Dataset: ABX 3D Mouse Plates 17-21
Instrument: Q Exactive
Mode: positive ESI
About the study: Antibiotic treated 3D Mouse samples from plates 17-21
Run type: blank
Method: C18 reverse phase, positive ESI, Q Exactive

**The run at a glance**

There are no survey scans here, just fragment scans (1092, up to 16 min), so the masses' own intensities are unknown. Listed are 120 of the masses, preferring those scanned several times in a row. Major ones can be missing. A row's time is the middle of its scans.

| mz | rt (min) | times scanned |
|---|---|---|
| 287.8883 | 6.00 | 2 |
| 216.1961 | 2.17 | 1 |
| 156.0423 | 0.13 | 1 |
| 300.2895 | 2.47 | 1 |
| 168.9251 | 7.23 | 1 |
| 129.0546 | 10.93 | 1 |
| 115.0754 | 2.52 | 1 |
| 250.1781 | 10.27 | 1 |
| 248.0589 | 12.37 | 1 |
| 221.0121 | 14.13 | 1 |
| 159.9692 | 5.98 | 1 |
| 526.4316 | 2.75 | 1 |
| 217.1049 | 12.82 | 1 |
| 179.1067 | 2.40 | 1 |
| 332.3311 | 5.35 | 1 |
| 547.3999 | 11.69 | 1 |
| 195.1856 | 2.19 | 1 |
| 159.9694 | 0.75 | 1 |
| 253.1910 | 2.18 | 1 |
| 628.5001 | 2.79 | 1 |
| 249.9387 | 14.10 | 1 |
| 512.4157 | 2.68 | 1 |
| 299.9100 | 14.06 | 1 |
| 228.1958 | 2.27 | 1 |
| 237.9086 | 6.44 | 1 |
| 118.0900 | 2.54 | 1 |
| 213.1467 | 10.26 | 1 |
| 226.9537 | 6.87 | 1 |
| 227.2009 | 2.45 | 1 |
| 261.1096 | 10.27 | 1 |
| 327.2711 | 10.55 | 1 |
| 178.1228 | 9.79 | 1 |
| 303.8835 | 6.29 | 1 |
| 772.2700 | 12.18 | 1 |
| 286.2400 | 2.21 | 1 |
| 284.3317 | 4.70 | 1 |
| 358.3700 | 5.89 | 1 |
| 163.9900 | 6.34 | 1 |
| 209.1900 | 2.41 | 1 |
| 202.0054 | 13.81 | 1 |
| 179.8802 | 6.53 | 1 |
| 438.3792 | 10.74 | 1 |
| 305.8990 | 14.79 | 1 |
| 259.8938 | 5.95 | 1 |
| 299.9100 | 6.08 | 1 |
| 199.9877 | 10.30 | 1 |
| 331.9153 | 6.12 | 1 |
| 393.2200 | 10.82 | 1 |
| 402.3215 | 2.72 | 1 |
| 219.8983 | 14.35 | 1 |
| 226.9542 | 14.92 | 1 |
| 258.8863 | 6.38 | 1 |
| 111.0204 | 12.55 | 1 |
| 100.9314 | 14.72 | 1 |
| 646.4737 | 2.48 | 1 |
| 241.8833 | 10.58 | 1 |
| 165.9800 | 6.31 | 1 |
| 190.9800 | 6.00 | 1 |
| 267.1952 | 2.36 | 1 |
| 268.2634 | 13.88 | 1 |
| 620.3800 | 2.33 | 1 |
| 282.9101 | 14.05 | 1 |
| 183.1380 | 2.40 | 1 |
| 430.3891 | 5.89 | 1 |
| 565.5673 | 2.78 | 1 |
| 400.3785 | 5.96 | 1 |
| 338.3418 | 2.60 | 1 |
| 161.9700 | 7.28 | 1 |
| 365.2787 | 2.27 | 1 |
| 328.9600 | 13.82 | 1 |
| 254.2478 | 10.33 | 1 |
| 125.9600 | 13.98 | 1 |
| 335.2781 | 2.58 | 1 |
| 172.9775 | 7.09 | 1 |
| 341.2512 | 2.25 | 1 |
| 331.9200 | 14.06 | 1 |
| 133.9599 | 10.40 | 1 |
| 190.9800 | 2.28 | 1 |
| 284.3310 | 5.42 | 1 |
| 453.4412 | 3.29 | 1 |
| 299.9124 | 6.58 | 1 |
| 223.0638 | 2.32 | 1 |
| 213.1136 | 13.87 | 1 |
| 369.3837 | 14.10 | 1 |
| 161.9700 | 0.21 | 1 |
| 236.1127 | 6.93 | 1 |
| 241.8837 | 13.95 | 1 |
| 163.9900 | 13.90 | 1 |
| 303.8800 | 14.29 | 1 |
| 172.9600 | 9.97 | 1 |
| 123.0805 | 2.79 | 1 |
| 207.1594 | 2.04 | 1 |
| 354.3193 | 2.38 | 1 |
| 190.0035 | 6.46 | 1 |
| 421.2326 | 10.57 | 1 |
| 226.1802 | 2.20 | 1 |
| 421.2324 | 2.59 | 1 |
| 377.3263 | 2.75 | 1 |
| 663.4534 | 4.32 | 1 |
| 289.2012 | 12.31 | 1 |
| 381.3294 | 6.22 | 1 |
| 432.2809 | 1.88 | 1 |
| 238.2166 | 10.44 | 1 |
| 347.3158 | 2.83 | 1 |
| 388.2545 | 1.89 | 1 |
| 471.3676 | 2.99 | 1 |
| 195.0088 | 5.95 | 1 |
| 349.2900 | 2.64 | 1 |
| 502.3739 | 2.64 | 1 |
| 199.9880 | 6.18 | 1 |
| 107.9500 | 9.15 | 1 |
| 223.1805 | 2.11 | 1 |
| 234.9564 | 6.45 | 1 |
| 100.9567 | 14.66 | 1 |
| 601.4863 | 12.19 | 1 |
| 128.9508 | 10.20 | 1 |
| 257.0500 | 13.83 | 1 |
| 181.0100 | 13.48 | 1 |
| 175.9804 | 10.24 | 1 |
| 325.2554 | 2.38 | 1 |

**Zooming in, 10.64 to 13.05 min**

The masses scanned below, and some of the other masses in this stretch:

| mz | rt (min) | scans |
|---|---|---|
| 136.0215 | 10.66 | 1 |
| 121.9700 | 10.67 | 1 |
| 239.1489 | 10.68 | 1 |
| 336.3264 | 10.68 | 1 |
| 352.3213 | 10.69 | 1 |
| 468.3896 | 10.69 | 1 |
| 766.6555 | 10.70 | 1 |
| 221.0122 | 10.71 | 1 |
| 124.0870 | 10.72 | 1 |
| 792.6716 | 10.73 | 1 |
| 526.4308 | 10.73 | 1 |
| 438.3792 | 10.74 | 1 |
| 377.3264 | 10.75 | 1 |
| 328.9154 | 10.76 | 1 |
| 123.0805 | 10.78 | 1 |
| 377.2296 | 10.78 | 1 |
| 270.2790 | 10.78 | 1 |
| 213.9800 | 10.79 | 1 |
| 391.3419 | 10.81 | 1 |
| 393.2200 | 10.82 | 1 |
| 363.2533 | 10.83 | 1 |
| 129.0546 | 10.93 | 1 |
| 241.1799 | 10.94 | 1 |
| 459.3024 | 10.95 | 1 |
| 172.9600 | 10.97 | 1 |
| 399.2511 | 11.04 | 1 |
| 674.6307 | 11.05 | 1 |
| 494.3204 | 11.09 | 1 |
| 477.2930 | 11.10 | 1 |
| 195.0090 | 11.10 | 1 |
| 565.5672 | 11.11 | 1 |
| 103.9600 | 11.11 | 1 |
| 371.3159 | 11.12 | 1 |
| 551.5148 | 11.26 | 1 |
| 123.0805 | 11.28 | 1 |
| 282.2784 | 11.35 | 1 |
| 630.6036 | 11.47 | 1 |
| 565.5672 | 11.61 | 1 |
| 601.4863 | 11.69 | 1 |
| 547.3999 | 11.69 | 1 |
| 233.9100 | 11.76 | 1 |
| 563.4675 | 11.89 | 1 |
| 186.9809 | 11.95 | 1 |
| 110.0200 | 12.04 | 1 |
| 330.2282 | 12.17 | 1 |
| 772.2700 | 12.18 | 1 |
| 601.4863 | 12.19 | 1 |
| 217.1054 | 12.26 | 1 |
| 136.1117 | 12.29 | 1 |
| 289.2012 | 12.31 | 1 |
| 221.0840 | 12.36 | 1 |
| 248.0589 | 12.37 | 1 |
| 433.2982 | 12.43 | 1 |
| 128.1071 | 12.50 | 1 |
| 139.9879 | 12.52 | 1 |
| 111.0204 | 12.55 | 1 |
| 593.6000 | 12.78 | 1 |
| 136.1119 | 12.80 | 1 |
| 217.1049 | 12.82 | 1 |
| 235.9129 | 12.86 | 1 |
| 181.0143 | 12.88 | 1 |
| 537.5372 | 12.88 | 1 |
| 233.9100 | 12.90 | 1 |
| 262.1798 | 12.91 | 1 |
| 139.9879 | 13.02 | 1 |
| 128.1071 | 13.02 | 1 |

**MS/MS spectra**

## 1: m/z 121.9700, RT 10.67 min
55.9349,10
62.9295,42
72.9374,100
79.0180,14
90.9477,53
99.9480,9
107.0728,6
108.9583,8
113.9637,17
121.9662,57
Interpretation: Likely inorganic or metal-containing ion.

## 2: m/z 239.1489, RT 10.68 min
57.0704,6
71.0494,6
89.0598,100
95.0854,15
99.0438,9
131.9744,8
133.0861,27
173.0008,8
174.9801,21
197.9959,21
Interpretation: Best ion formula, uncertain: C10H23O6+. Possibly formed in the source.
Annotated peaks: 57.0704 C4H9+ | 71.0494 C4H7O+ | 89.0598 C4H9O2+ | 95.0854 C7H11+ | 99.0438 C5H7O2+ | 133.0861 C6H13O3+

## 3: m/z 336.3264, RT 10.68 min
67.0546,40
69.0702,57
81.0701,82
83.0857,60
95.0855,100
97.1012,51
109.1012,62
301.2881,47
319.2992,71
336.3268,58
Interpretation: Tentatively the lipid FA 22:2 amide (C22H41NO, [M+H]+).
Annotated peaks: 67.0546 C5H7+ | 69.0702 C5H9+ | 81.0701 C6H9+ | 83.0857 C6H11+ | 95.0855 C7H11+ | 97.1012 C7H13+ | 109.1012 C8H13+ | 301.2881 C22H37+ (H2O + NH3 lost) | 319.2992 C22H39O+ (NH3 lost) | 336.3268 precursor

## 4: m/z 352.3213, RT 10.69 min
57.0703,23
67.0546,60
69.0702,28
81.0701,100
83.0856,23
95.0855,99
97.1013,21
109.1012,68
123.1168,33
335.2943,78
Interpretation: Ion C22H42NO2+, likely [M+NH4]+ of C22H38O2; structure open.
Annotated peaks: 57.0703 C4H9+ | 67.0546 C5H7+ | 69.0702 C5H9+ | 81.0701 C6H9+ | 83.0856 C6H11+ | 95.0855 C7H11+ | 97.1013 C7H13+ | 109.1012 C8H13+ | 123.1168 C9H15+ | 335.2943 C22H39O2+ (NH3 lost)

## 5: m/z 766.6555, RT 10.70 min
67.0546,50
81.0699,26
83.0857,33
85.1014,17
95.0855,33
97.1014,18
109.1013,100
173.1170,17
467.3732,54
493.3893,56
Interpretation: Best ion formula, uncertain: C46H88NO7+.
Annotated peaks: 67.0546 C5H7+ | 81.0699 C6H9+ | 83.0857 C6H11+ | 85.1014 C6H13+ | 95.0855 C7H11+ | 97.1014 C7H13+ | 109.1013 C8H13+ | 173.1170 C9H17O3+ | 467.3732 C28H51O5+ | 493.3893 C30H53O5+

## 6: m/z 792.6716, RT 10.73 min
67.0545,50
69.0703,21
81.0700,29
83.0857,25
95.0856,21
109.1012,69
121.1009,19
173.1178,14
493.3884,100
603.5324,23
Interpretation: Best ion formula, uncertain: C48H90NO7+.
Annotated peaks: 67.0545 C5H7+ | 69.0703 C5H9+ | 81.0700 C6H9+ | 83.0857 C6H11+ | 95.0856 C7H11+ | 109.1012 C8H13+ | 121.1009 C9H13+ | 173.1178 C9H17O3+ | 493.3884 C30H53O5+ | 603.5324 C39H71O4+

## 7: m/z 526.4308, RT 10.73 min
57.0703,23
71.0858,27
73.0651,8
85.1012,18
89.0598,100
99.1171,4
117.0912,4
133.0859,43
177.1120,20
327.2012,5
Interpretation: [M+NH4]+ of C27H56O8; a weak lead is CCCCCCCCCCCCCOCCOCCOCCOCCOCCOCCOCCO or something close to it. Likely class: Organooxygen compounds.
Chance of each structure for C27H56O8 [M+NH4]+: CCCCCCCCCCCCCOCCOCCOCCOCCOCCOCCOCCO, p=40% | CC(C)CCCCCCCCCCOCCOCCOCCOCCOCCOCCOCCO, p=4% | not listed, p=56%
Annotated peaks: 57.0703 C4H9+ | 71.0858 C5H11+ | 73.0651 C4H9O+ | 85.1012 C6H13+ | 117.0912 C6H13O2+ | 327.2012 C14H31O8+

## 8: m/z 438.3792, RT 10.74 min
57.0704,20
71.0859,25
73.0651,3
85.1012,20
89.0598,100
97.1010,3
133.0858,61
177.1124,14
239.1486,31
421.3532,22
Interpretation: Ion C23H52NO6+, likely [M+NH4]+ of C23H48O6; structure open.
Annotated peaks: 57.0704 C4H9+ | 71.0859 C5H11+ | 85.1012 C6H13+ | 239.1486 C10H23O6+ | 421.3532 C23H49O6+ (NH3 lost)

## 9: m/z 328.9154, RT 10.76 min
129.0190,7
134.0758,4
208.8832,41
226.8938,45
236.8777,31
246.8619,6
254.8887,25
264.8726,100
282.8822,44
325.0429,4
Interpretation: Likely inorganic or metal-containing ion.

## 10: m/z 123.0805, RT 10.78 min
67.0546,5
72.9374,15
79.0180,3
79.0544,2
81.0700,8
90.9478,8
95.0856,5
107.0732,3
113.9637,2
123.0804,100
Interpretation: Ion C8H11O+, likely [M+H]+ of C8H10O; structure open.

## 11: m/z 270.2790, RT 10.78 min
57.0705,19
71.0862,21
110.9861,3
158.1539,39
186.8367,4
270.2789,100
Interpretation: Ion C17H36NO+, likely [M+H]+ of C17H35NO; structure open.
Chance of each structure for C17H35NO [M+H]+: N,N-bis(2-ethylhexyl)formamide, CCCCC(CC)CN(C=O)CC(CC)CCCC, p=18% | N,N-dioctylformamide, CCCCCCCCN(C=O)CCCCCCCC, p=6% | N-octylnonanamide, CCCCCCCCNC(=O)CCCCCCCC, p=4% | not listed, p=72%
Annotated peaks: 57.0705 C4H9+ | 71.0862 C5H11+ | 158.1539 C9H20NO+ | 270.2789 precursor

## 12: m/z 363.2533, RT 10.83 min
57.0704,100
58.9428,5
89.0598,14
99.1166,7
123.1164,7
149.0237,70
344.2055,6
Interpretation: [M+H]+ of C22H34O4; a weak lead is Diheptyl phthalate, CCCCCCCOC(=O)c1ccccc1C(=O)OCCCCCCC or something close to it. Likely class: Benzene and substituted derivatives.
Annotated peaks: 57.0704 C4H9+ | 99.1166 C7H15+ | 123.1164 C9H15+ | 149.0237 C8H5O3+

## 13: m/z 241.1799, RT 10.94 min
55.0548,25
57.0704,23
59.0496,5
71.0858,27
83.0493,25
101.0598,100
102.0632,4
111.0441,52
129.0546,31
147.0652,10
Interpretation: Composition C14H25O3+; not identified further.
Annotated peaks: 55.0548 C4H7+ | 57.0704 C4H9+ | 59.0496 C3H7O+ | 71.0858 C5H11+ | 83.0493 C5H7O+ | 101.0598 C5H9O2+ | 111.0441 C6H7O2+ | 129.0546 C6H9O3+

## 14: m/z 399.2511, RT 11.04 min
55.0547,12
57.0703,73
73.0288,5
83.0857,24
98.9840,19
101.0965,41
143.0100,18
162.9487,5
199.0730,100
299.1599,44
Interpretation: Tri(butoxyethyl)phosphate, CCCCOCCOP(=O)(OCCOCCCC)OCCOCCCC or a close isomer (C18H39O7P, [M+H]+).
Chance of each structure for C18H39O7P [M+H]+: Tri(butoxyethyl)phosphate, CCCCOCCOP(=O)(OCCOCCCC)OCCOCCCC, p=48% | not listed, p=52%
Annotated peaks: 55.0547 C4H7+ | 57.0703 C4H9+ | 73.0288 C3H5O2+ | 83.0857 C6H11+ | 98.9840 H4O4P+ | 101.0965 C6H13O+ | 143.0100 C2H8O5P+ | 199.0730 C6H16O5P+

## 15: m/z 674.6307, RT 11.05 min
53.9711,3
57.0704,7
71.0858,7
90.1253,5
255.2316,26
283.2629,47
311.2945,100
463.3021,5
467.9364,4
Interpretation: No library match. Tentative formulas, best first: C40H84NO6+ 0.80. Top candidate: [M+NH4]+ of C40H80O6. If C40H84NO6+: assigned product ions: 311.2945 C20H39O2+, 283.2629 C18H35O2+, 255.2316 C16H31O2+, 71.0858 C5H11+, 57.0704 C4H9+.

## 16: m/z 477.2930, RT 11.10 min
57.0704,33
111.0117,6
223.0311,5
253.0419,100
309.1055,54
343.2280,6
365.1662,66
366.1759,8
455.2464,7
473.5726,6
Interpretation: Best ion formula, uncertain: C28H43FO3P+.
Chance of each structure for C28H42FO3P [M+H]+: CC(C)(C)c1ccc(OP(=O)(F)Oc2ccc(C(C)(C)C)cc2C(C)(C)C)c(C(C)(C)C)c1, p=31% | not listed, p=69%
Annotated peaks: 57.0704 C4H9+ | 309.1055 C16H19FO3P+ | 365.1662 C20H27FO3P+

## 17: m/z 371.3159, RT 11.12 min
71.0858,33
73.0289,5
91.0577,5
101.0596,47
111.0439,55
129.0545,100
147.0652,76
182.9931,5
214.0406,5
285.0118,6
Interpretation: Level 3: C22H42O4 | [M+H]+ | Di(2-ethylhexyl) adipate or isomer | CCCCC(CC)COC(=O)CCCCC(=O)OCC(CC)CCCC.
Annotated peaks: 71.0858 C5H11+ | 101.0596 C5H9O2+ | 111.0439 C6H7O2+ | 129.0545 C6H9O3+ | 147.0652 C6H11O4+

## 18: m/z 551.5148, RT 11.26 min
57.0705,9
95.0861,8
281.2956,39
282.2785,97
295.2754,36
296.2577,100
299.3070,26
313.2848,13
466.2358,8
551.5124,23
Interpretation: Best ion formula, uncertain: C34H67N2O3+.
Annotated peaks: 57.0705 C4H9+ | 95.0861 C7H11+ | 281.2956 C18H37N2+ | 282.2785 C18H36NO+ | 295.2754 C18H35N2O+ | 296.2577 C18H34NO2+ | 299.3070 C18H39N2O+ | 313.2848 C18H37N2O2+ | 551.5124 precursor

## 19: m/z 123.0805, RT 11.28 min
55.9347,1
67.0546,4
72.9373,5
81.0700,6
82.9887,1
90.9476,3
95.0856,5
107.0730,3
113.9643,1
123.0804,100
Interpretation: Composition C8H11O+; not identified further.
Chance of each structure for C8H10O [M+H]+: 1,2,3,5-tetrahydropentalen-2-ol, OC1CC2=CCC=C2C1, p=12% | spiro[bicyclo[2.2.1]hept-2-ene-7,2'-oxirane], C1=CC2CCC1C21CO1, p=6% | 4-ethenylhexa-3,5-dien-2-one, C=CC(C=C)=CC(C)=O, p=4% | not listed, p=78%
Annotated peaks: 67.0546 C5H7+ (C3H4O lost) | 81.0700 C6H9+ (C2H2O lost) | 95.0856 C7H11+ (CO lost) | 123.0804 precursor

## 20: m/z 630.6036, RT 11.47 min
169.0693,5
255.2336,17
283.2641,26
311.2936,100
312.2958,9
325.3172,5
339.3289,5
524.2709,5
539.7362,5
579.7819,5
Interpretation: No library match. Tentative formulas, best first: C38H80NO5+ 0.49.

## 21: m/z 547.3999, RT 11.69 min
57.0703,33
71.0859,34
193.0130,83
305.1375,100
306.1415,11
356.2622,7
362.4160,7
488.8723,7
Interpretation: Ion C33H55O6+, likely [M+H]+ of C33H54O6; structure open.
Annotated peaks: 57.0703 C4H9+ | 71.0859 C5H11+ | 193.0130 C9H5O5+ | 305.1375 C17H21O5+

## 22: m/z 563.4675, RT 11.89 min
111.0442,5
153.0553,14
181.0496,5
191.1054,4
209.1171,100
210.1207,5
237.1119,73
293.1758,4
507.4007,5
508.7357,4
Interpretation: Ion C35H63O5+, likely [M+H]+ of C35H62O5; structure open.
Annotated peaks: 111.0442 C6H7O2+ | 153.0553 C8H9O3+ | 181.0496 C9H9O4+ | 209.1171 C12H17O3+ | 237.1119 C13H17O4+ | 293.1758 C17H25O4+

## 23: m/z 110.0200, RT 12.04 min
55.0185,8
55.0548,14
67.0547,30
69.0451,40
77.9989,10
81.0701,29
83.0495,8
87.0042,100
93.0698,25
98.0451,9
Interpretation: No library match. No formula scored well.

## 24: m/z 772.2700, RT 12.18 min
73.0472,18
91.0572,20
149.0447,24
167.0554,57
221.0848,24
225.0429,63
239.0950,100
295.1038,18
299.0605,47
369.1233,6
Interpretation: Likely siloxane background ion.

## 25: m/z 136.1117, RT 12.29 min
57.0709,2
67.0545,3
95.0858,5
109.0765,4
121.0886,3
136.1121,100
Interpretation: Composition C9H14N+; not identified further.
Annotated peaks: 67.0545 C5H7+ (C4H7N lost) | 95.0858 C7H11+ (C2H3N lost) | 121.0886 C8H11N+• | 136.1121 precursor

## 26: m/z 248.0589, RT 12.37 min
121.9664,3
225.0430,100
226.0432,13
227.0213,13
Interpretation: Likely siloxane background ion.

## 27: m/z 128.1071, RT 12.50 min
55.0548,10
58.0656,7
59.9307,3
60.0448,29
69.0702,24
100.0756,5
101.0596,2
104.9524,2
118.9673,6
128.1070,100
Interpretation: Composition C7H14NO+; not identified further.
Chance of each structure for C7H13NO [M+H]+: N-cyclopentylacetamide, CC(=O)NC1CCCC1, p=8% | 2,4,4-trimethyl-5,6-dihydro-1,3-oxazine, CC1=NC(C)(C)CCO1, p=4% | not listed, p=88%
Annotated peaks: 55.0548 C4H7+ (C3H7NO lost) | 58.0656 C3H8N+ (C4H6O lost) | 60.0448 C2H6NO+ (C5H8 lost) | 69.0702 C5H9+ (C2H5NO lost) | 100.0756 C5H10NO+ (C2H4 lost) | 128.1070 precursor

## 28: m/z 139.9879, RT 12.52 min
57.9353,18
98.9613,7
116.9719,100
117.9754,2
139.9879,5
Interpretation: Likely inorganic or metal-containing ion.

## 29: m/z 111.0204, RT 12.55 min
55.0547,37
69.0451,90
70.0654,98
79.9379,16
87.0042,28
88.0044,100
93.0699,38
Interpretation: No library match. No formula scored well.

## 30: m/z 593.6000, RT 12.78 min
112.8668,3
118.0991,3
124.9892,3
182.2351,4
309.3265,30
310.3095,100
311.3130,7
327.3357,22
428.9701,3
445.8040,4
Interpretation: [M+H]+ of C38H76N2O2; a weak lead is CCCCCCCCCCCCCCCCCC(=O)NCCNC(=O)CCCCCCCCCCCCCCCCC or something close to it.
Chance of each structure for C38H76N2O2 [M+H]+: CCCCCCCCCCCCCCCCCC(=O)NCCNC(=O)CCCCCCCCCCCCCCCCC, p=44% | not listed, p=56%
Annotated peaks: 309.3265 C20H41N2+ | 310.3095 C20H40NO+ | 327.3357 C20H43N2O+

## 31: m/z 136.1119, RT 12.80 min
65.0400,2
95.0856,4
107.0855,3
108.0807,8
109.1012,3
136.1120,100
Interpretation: Composition C9H14N+; not identified further.
Annotated peaks: 95.0856 C7H11+ (C2H3N lost) | 107.0855 C8H11+ (CH3N lost) | 108.0807 C7H10N+ (C2H4 lost) | 109.1012 C8H13+ (HCN lost) | 136.1120 precursor

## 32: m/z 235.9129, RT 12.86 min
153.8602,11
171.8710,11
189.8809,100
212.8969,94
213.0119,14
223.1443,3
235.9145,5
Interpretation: Likely inorganic or metal-containing ion.

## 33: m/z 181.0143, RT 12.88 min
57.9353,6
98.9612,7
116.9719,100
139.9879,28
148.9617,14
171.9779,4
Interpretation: Likely inorganic or metal-containing ion.

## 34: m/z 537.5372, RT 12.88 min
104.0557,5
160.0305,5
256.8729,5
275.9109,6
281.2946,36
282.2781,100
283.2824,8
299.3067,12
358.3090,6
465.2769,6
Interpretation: [M+H]+ of C34H68N2O2; a weak lead is N-[2-(hexadecanoylamino)ethyl]hexadecanamide, CCCCCCCCCCCCCCCC(=O)NCCNC(=O)CCCCCCCCCCCCCCC or something close to it.
Chance of each structure for C34H68N2O2 [M+H]+: N-[2-(hexadecanoylamino)ethyl]hexadecanamide, CCCCCCCCCCCCCCCC(=O)NCCNC(=O)CCCCCCCCCCCCCCC, p=39% | not listed, p=61%
Annotated peaks: 281.2946 C18H37N2+ | 282.2781 C18H36NO+ | 299.3067 C18H39N2O+

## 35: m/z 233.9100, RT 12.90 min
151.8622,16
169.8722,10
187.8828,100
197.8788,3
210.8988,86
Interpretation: Likely inorganic or metal-containing ion.

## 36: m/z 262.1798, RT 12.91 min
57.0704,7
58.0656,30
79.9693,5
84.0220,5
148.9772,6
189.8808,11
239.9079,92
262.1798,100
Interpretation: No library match. No formula scored well.

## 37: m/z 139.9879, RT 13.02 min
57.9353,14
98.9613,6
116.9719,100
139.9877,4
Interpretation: Likely inorganic or metal-containing ion.

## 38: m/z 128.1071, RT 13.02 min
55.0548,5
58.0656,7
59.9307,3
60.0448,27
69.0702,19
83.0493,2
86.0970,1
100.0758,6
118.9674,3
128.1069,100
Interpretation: Composition C7H14NO+; not identified further.
Chance of each structure for C7H13NO [M+H]+: N-cyclopentylacetamide, CC(=O)NC1CCCC1, p=9% | 2,4,4-trimethyl-5,6-dihydro-1,3-oxazine, CC1=NC(C)(C)CCO1, p=4% | not listed, p=87%
Annotated peaks: 55.0548 C4H7+ (C3H7NO lost) | 58.0656 C3H8N+ (C4H6O lost) | 60.0448 C2H6NO+ (C5H8 lost) | 69.0702 C5H9+ (C2H5NO lost) | 83.0493 C5H7O+ (C2H7N lost) | 100.0758 C5H10NO+ (C2H4 lost) | 128.1069 precursor

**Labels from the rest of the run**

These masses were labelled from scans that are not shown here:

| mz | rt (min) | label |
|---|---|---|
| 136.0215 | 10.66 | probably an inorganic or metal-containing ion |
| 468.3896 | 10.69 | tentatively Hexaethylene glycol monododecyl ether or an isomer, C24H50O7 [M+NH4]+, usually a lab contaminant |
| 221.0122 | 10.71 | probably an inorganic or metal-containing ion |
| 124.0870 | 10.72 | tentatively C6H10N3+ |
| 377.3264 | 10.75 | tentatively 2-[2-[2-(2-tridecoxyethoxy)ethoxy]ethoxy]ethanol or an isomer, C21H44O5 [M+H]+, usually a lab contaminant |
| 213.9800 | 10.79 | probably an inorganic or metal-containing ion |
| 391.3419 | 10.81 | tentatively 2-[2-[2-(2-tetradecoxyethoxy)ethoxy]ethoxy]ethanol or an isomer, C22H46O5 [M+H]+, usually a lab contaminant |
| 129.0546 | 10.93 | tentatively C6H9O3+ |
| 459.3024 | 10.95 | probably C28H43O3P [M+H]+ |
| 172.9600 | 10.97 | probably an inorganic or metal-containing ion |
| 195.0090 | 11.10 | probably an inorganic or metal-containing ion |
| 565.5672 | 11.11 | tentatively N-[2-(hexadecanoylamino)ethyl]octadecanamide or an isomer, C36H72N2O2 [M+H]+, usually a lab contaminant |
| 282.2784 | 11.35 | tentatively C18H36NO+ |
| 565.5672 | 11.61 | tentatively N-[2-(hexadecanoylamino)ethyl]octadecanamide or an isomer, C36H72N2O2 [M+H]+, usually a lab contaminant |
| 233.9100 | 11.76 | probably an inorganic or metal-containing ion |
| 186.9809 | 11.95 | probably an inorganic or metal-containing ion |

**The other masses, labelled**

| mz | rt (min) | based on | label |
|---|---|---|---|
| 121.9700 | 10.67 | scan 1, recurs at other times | probably an inorganic or metal-containing ion (perhaps background, or a peak's tail) |
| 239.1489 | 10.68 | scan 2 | tentatively C10H23O6+ |
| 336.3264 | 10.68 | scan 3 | tentatively FA 22:2 amide, C22H41NO [M+H]+, usually a lab contaminant |
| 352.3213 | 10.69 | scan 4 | probably C22H38O2 [M+NH4]+ |
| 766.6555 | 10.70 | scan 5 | tentatively C46H88NO7+ |
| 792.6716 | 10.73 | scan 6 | tentatively C48H90NO7+ |
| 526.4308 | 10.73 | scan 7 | tentatively CCCCCCCCCCCCCOCCOCCOCCOCCOCCOCCOCCO or an isomer, C27H56O8 [M+NH4]+, usually a lab contaminant |
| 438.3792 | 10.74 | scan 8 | probably C23H48O6 [M+NH4]+ |
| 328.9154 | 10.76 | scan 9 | probably an inorganic or metal-containing ion |
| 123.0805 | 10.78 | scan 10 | probably C8H10O [M+H]+ |
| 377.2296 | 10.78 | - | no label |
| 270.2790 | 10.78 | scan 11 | probably C17H35NO [M+H]+ |
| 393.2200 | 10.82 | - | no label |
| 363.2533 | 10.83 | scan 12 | tentatively Diheptyl phthalate or an isomer, C22H34O4 [M+H]+, usually a lab contaminant |
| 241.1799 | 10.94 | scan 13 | C14H25O3+ |
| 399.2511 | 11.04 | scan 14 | Tri(butoxyethyl)phosphate or an isomer, C18H39O7P [M+H]+, usually a lab contaminant |
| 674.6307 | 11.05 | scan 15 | no label |
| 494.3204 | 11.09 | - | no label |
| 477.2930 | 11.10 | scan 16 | tentatively C28H43FO3P+ |
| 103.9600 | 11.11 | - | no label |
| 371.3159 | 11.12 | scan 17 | tentatively Di(2-ethylhexyl) adipate or an isomer, C22H42O4 [M+H]+, usually a lab contaminant |
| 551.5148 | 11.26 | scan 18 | tentatively C34H67N2O3+ |
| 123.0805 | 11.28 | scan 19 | C8H11O+ |
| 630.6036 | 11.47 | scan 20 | no label |
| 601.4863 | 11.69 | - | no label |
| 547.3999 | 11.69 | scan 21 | probably C33H54O6 [M+H]+ |
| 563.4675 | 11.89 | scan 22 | probably C35H62O5 [M+H]+ |
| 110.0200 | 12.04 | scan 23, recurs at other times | no label (perhaps background, or a peak's tail) |
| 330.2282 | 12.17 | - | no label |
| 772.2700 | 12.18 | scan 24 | probably a siloxane background ion |
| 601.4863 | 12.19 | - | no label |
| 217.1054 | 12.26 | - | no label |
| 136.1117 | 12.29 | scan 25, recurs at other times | C9H14N+ (perhaps background, or a peak's tail) |
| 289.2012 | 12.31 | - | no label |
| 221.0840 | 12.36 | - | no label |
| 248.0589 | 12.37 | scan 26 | probably a siloxane background ion |
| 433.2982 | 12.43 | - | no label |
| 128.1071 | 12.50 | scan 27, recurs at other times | C7H14NO+ (perhaps background, or a peak's tail) |
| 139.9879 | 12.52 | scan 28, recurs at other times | probably an inorganic or metal-containing ion (perhaps background, or a peak's tail) |
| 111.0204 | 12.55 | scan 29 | no label |
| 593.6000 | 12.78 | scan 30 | tentatively CCCCCCCCCCCCCCCCCC(=O)NCCNC(=O)CCCCCCCCCCCCCCCCC or an isomer, C38H76N2O2 [M+H]+, usually a lab contaminant |
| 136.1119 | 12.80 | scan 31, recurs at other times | C9H14N+ (perhaps background, or a peak's tail) |
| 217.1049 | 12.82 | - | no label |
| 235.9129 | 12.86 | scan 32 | probably an inorganic or metal-containing ion |
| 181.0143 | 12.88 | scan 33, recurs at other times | probably an inorganic or metal-containing ion (perhaps background, or a peak's tail) |
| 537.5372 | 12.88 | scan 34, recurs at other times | tentatively N-[2-(hexadecanoylamino)ethyl]hexadecanamide or an isomer, C34H68N2O2 [M+H]+, usually a lab contaminant (perhaps background, or a peak's tail) |
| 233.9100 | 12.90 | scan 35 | probably an inorganic or metal-containing ion |
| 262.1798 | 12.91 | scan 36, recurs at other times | no label (perhaps background, or a peak's tail) |
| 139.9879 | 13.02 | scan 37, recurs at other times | probably an inorganic or metal-containing ion (perhaps background, or a peak's tail) |
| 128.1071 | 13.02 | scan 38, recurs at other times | C7H14NO+ (perhaps background, or a peak's tail) |